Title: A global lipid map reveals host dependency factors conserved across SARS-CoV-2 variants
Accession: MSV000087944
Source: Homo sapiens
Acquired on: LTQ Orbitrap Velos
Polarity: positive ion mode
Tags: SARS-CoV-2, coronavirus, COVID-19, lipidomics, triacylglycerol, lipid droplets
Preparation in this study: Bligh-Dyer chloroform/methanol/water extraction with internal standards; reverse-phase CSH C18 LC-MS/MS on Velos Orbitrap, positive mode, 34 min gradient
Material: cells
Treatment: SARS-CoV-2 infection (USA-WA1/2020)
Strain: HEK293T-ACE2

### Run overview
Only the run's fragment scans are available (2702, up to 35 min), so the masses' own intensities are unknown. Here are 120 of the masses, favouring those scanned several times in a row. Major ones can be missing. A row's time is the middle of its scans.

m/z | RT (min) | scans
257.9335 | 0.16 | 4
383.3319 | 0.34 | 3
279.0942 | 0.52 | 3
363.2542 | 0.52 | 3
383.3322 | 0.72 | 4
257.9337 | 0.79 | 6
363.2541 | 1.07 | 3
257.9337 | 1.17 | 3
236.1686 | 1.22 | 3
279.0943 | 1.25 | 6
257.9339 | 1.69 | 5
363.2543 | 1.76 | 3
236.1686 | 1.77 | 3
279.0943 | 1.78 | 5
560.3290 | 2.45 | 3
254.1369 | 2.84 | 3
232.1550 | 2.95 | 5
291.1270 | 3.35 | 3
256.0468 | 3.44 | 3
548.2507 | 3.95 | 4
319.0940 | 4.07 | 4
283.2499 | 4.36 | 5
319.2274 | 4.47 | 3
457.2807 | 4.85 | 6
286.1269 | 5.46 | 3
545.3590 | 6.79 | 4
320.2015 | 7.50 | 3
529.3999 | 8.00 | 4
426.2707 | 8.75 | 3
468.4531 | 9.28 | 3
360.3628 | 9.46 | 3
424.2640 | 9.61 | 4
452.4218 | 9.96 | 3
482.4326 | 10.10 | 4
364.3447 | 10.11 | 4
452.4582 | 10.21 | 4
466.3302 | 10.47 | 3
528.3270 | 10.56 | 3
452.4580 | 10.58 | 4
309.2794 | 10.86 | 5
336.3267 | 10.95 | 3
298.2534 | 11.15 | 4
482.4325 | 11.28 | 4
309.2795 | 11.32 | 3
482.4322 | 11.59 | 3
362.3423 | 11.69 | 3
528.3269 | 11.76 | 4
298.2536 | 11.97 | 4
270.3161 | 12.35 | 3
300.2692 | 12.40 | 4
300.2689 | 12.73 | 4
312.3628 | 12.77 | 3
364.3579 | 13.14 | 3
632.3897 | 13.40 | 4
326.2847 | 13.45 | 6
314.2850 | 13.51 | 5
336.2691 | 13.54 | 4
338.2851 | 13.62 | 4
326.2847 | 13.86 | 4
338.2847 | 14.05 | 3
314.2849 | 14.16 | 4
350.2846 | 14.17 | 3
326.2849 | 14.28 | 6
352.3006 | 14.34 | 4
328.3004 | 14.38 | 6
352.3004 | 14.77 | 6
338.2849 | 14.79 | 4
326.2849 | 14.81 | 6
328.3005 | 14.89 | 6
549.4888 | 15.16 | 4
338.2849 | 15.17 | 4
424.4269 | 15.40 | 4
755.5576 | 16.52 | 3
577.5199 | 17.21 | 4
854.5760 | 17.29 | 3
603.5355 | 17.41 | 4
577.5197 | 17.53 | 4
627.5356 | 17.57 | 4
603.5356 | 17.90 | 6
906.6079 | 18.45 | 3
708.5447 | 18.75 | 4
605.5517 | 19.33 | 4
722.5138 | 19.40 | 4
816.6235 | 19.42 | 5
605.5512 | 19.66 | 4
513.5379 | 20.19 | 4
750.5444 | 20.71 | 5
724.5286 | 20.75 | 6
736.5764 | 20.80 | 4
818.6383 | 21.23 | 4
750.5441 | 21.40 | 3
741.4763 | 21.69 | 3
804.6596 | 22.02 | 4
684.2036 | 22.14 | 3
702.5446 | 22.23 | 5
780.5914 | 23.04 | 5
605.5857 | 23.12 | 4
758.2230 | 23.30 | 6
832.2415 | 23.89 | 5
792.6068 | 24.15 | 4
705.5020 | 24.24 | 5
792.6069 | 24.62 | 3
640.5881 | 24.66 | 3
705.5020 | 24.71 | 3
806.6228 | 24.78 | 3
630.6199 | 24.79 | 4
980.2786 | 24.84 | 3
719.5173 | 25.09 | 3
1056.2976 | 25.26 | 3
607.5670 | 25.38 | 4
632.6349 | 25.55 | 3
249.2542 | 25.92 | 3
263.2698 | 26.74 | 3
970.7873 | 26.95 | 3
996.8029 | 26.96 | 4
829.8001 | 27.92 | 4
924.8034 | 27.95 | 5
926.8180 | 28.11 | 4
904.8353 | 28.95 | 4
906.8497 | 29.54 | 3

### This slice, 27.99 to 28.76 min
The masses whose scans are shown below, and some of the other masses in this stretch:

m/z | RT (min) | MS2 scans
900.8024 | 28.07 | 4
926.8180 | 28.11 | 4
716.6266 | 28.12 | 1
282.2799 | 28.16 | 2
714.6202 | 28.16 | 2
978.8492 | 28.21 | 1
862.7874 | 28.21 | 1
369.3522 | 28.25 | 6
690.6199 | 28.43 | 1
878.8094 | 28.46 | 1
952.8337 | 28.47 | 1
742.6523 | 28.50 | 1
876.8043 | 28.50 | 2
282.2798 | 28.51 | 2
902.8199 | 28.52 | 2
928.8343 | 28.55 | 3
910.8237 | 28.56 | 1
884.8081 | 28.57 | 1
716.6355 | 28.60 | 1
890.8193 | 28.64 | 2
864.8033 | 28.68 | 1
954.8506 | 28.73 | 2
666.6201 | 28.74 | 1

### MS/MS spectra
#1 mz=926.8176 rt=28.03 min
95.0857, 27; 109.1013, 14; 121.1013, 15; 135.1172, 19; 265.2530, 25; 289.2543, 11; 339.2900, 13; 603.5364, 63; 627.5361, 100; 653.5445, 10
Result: Lipid: TG 56:5 (C59H104O6, [M+NH4]+).
Peak formulas, by exact mass:
95.0857 C7H11+
109.1013 C8H13+
121.1013 C9H13+
135.1172 C10H15+
265.2530 C18H33O+
289.2543 C20H33O+
339.2900 C21H39O3+
603.5364 C39H71O4+
627.5361 C41H71O4+

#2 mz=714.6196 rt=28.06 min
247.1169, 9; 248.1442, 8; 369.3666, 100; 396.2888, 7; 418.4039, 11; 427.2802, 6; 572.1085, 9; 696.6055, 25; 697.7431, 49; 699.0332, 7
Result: Ion formula probably C49H80NO2+. This scan alone may not settle the call.

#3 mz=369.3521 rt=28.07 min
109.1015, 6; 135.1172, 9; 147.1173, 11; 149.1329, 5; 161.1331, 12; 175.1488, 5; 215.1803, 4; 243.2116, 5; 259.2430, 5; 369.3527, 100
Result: The ion is C27H45+.
Peak formulas, by exact mass:
109.1015 C8H13+
135.1172 C10H15+
147.1173 C11H15+
149.1329 C11H17+
161.1331 C12H17+
175.1488 C13H19+
215.1803 C16H23+
243.2116 C18H27+
259.2430 C19H31+
369.3527 C27H45+ precursor

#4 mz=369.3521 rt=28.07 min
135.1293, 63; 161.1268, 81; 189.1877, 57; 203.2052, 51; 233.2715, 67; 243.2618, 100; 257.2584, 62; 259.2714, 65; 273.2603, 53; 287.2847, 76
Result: The ion is C27H45+. This scan alone may not settle the call. Some main peaks are unassigned, so the spectrum may be mixed.

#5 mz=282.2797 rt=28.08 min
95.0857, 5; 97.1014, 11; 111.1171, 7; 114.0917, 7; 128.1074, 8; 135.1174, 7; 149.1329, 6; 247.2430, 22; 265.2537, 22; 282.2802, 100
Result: FA 18:1 amide, C18H35NO, [M+H]+ (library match).
Peak formulas, by exact mass:
95.0857 C7H11+
97.1014 C7H13+
111.1171 C8H15+
114.0917 C6H12NO+
128.1074 C7H14NO+
135.1174 C10H15+
149.1329 C11H17+
247.2430 C18H31+ (H2O + NH3 lost)
265.2537 C18H33O+ (NH3 lost)
282.2802 C18H36NO+ precursor

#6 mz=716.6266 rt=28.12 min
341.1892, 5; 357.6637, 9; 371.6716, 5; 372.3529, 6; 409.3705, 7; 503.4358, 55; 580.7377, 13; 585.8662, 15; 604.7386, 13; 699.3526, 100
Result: Ion formula probably C49H80NO2+. The selected precursor is its M+2 isotope peak.

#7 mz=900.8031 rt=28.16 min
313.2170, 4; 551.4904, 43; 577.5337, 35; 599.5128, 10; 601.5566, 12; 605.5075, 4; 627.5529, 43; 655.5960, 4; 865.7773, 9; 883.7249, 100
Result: Ion formula probably C57H106NO6+. Some main peaks are unassigned, so the spectrum may be mixed.

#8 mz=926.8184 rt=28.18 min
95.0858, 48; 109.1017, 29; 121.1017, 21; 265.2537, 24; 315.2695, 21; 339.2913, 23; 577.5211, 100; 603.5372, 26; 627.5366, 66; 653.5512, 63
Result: Level 3: TG 56:5 | C59H104O6 | [M+NH4]+.
Peak formulas, by exact mass:
95.0858 C7H11+
109.1017 C8H13+
121.1017 C9H13+
265.2537 C18H33O+
315.2695 C22H35O+
339.2913 C21H39O3+
577.5211 C37H69O4+
603.5372 C39H71O4+
627.5366 C41H71O4+
653.5512 C43H73O4+

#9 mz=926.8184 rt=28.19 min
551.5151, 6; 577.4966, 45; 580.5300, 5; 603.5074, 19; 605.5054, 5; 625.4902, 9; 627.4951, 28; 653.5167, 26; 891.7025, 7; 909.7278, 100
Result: Ion formula probably C59H108NO6+. This scan alone may not settle the call. Some main peaks are unassigned, so the spectrum may be mixed.

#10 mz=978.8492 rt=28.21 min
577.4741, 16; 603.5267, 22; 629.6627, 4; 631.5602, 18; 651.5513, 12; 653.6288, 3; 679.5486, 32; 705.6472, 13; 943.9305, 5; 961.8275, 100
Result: Likely formula C63H108O6 ([M+NH4]+, ion C63H112NO6+).

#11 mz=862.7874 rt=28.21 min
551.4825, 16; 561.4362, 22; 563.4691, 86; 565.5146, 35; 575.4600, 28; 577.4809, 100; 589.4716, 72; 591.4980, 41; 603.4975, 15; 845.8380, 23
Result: The ion is C54H104NO6+.

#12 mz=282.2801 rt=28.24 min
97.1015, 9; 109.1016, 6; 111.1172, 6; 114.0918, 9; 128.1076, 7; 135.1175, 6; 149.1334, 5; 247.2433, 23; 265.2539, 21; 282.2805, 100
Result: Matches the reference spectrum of FA 18:1 amide: C18H35NO, ion [M+H]+.
Peak formulas, by exact mass:
97.1015 C7H13+
109.1016 C8H13+
111.1172 C8H15+
114.0918 C6H12NO+
128.1076 C7H14NO+
135.1175 C10H15+
149.1334 C11H17+
247.2433 C18H31+ (H2O + NH3 lost)
265.2539 C18H33O+ (NH3 lost)
282.2805 C18H36NO+ precursor

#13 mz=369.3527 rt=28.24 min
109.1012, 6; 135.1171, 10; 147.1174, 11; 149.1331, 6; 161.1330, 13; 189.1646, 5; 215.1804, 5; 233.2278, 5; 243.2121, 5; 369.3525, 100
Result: The ion is C27H45+.
Peak formulas, by exact mass:
109.1012 C8H13+
135.1171 C10H15+
147.1174 C11H15+
149.1331 C11H17+
161.1330 C12H17+
189.1646 C14H21+
215.1804 C16H23+
233.2278 C17H29+
243.2121 C18H27+
369.3525 C27H45+ precursor

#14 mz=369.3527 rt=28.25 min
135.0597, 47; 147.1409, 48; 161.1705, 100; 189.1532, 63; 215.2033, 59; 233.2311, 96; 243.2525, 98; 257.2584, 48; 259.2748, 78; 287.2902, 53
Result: The ion is C27H45+. This scan alone may not settle the call. Some main peaks are unassigned, so the spectrum may be mixed.

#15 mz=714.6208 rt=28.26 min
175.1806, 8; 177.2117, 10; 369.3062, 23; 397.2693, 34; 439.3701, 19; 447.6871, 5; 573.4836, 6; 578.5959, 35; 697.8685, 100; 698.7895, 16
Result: Ion formula probably C49H80NO2+. This scan alone may not settle the call.

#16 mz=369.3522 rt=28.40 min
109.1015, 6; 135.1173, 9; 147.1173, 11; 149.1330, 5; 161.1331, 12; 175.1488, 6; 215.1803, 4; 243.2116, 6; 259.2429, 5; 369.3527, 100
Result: The ion is C27H45+.
Peak formulas, by exact mass:
109.1015 C8H13+
135.1173 C10H15+
147.1173 C11H15+
149.1330 C11H17+
161.1331 C12H17+
175.1488 C13H19+
215.1803 C16H23+
243.2116 C18H27+
259.2429 C19H31+
369.3527 C27H45+ precursor

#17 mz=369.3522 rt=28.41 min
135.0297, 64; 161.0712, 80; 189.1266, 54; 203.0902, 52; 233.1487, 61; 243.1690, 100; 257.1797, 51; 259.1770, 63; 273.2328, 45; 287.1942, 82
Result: The ion is C27H45+. This scan alone may not settle the call. Some main peaks are unassigned, so the spectrum may be mixed.

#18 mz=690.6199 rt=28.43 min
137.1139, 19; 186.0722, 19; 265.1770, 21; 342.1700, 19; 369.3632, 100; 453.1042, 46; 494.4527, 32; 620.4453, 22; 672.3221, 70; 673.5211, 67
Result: Ion formula probably C47H80NO2+. This scan alone may not settle the call.

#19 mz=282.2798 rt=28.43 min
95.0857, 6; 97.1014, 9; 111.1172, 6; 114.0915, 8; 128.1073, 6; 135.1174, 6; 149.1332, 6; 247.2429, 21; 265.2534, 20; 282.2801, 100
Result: FA 18:1 amide, C18H35NO, [M+H]+ (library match).
Peak formulas, by exact mass:
95.0857 C7H11+
97.1014 C7H13+
111.1172 C8H15+
114.0915 C6H12NO+
128.1073 C7H14NO+
135.1174 C10H15+
149.1332 C11H17+
247.2429 C18H31+ (H2O + NH3 lost)
265.2534 C18H33O+ (NH3 lost)
282.2801 C18H36NO+ precursor

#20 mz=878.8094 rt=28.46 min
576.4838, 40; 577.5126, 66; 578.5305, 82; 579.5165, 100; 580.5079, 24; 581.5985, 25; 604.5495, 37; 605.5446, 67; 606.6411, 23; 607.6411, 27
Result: Ion formula probably C55H106NO6+. The selected precursor is its M+2 isotope peak.

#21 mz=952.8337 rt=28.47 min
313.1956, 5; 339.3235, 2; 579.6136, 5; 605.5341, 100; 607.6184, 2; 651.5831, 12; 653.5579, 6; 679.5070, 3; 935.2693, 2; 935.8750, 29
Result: Ion formula probably C61H110NO6+. This scan alone may not settle the call.

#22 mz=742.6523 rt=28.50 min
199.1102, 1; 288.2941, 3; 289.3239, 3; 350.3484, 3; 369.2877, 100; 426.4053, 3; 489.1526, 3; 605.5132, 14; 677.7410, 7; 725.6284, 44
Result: Ion formula probably C51H84NO2+. This scan alone may not settle the call. Some main peaks are unassigned, so the spectrum may be mixed.

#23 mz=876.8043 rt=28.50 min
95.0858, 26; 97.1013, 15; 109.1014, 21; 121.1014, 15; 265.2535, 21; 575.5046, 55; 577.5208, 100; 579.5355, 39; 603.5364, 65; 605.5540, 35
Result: triacylglycerol; TG 52:2; C55H102O6; [M+NH4]+.
Peak formulas, by exact mass:
95.0858 C7H11+
97.1013 C7H13+
109.1014 C8H13+
121.1014 C9H13+
265.2535 C18H33O+
575.5046 C37H67O4+
577.5208 C37H69O4+
579.5355 C37H71O4+
603.5364 C39H71O4+
605.5540 C39H73O4+

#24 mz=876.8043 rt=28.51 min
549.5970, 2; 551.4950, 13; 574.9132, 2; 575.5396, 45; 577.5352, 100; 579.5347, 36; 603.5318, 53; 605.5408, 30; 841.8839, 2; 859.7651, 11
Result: The ion is C55H106NO6+.

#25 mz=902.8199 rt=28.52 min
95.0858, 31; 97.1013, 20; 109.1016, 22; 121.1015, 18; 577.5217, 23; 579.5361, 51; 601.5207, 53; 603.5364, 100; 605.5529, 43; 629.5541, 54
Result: triacylglycerol; TG 54:3; C57H104O6; [M+NH4]+.
Peak formulas, by exact mass:
95.0858 C7H11+
97.1013 C7H13+
109.1016 C8H13+
121.1015 C9H13+
577.5217 C37H69O4+
579.5361 C37H71O4+
601.5207 C39H69O4+
603.5364 C39H71O4+
605.5529 C39H73O4+
629.5541 C41H73O4+

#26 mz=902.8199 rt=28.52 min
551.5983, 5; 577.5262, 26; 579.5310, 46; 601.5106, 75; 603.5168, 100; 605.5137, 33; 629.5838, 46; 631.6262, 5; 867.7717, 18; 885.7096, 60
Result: Ion formula probably C57H108NO6+.

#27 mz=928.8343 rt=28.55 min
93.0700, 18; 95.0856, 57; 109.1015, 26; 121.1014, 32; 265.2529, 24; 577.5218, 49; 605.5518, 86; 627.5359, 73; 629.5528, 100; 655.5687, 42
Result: triacylglycerol; TG 56:4; C59H106O6; [M+NH4]+.
Peak formulas, by exact mass:
93.0700 C7H9+
95.0856 C7H11+
109.1015 C8H13+
121.1014 C9H13+
265.2529 C18H33O+
577.5218 C37H69O4+
605.5518 C39H73O4+
627.5359 C41H71O4+
629.5528 C41H73O4+
655.5687 C43H75O4+

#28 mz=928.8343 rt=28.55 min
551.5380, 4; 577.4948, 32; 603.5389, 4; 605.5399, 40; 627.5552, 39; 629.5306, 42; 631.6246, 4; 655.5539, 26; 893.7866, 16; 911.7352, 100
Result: Ion formula probably C59H110NO6+. Some main peaks are unassigned, so the spectrum may be mixed.

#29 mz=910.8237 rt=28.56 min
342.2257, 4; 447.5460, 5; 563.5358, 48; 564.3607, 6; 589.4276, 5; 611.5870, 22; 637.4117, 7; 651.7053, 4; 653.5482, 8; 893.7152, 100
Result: Ion formula probably C59H108NO5+. This scan alone may not settle the call.

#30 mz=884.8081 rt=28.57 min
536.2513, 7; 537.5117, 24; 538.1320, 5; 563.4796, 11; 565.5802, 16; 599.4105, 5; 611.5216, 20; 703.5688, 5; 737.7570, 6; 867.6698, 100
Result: Ion formula probably C57H106NO5+. This scan alone may not settle the call. Some main peaks are unassigned, so the spectrum may be mixed.

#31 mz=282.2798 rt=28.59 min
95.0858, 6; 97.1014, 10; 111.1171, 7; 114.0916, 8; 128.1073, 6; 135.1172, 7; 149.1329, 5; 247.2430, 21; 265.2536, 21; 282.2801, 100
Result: [M+H]+ of FA 18:1 amide, C18H35NO; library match, given at the level the spectrum supports.
Peak formulas, by exact mass:
95.0858 C7H11+
97.1014 C7H13+
111.1171 C8H15+
114.0916 C6H12NO+
128.1073 C7H14NO+
135.1172 C10H15+
149.1329 C11H17+
247.2430 C18H31+ (H2O + NH3 lost)
265.2536 C18H33O+ (NH3 lost)
282.2801 C18H36NO+ precursor

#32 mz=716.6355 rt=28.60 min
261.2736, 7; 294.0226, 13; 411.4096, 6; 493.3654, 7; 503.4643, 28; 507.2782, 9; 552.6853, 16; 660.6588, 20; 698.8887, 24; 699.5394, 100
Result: Ion formula probably C49H82NO2+. This scan alone may not settle the call.

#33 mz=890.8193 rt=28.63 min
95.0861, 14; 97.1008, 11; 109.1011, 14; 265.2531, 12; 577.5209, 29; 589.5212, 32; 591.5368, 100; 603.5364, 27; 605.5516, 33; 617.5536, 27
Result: Level 3: TG 53:2 | C56H104O6 | [M+NH4]+.
Peak formulas, by exact mass:
95.0861 C7H11+
97.1008 C7H13+
109.1011 C8H13+
265.2531 C18H33O+
577.5209 C37H69O4+
589.5212 C38H69O4+
591.5368 C38H71O4+
603.5364 C39H71O4+
605.5516 C39H73O4+
617.5536 C40H73O4+

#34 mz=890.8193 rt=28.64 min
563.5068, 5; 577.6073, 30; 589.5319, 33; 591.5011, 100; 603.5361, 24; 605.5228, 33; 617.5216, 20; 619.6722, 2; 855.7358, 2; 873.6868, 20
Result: Likely formula C56H104O6 ([M+NH4]+, ion C56H108NO6+).

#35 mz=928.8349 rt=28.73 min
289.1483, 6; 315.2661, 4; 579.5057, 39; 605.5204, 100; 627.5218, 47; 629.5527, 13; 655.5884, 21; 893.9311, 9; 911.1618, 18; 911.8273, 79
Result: The ion is C59H110NO6+.

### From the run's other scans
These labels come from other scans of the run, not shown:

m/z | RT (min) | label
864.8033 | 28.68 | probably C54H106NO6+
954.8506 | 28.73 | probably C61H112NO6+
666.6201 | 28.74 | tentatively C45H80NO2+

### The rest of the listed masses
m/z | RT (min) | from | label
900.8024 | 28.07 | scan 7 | tentatively C57H106NO6+ (the spectrum may be mixed)
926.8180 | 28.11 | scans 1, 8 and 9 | TG 56:5, C59H104O6 [M+NH4]+
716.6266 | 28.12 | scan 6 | perhaps an isotope peak of C49H80NO2+
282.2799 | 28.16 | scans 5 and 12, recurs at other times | putatively FA 18:1 amide, C18H35NO [M+H]+, usually a lab contaminant (perhaps background, or a peak's tail)
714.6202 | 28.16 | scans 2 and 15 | tentatively C49H80NO2+
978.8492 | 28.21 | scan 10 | probably C63H108O6 [M+NH4]+
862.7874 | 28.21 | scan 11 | probably C54H104NO6+
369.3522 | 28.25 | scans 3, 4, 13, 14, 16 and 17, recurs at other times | C27H45+ (perhaps background, or a peak's tail)
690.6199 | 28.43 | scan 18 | tentatively C47H80NO2+
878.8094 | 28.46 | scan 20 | perhaps an isotope peak of C55H106NO6+
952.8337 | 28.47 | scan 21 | tentatively C61H110NO6+
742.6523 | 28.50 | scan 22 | tentatively C51H84NO2+ (the spectrum may be mixed)
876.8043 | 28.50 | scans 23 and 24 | TG 52:2, C55H102O6 [M+NH4]+
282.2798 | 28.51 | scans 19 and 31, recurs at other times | putatively FA 18:1 amide, C18H35NO [M+H]+, usually a lab contaminant (perhaps background, or a peak's tail)
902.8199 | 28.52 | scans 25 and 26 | TG 54:3, C57H104O6 [M+NH4]+
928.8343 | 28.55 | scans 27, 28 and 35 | TG 56:4, C59H106O6 [M+NH4]+
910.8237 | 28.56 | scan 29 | tentatively C59H108NO5+
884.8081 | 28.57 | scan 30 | tentatively C57H106NO5+ (the spectrum may be mixed)
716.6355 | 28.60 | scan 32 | tentatively C49H82NO2+
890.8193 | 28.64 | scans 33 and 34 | TG 53:2, C56H104O6 [M+NH4]+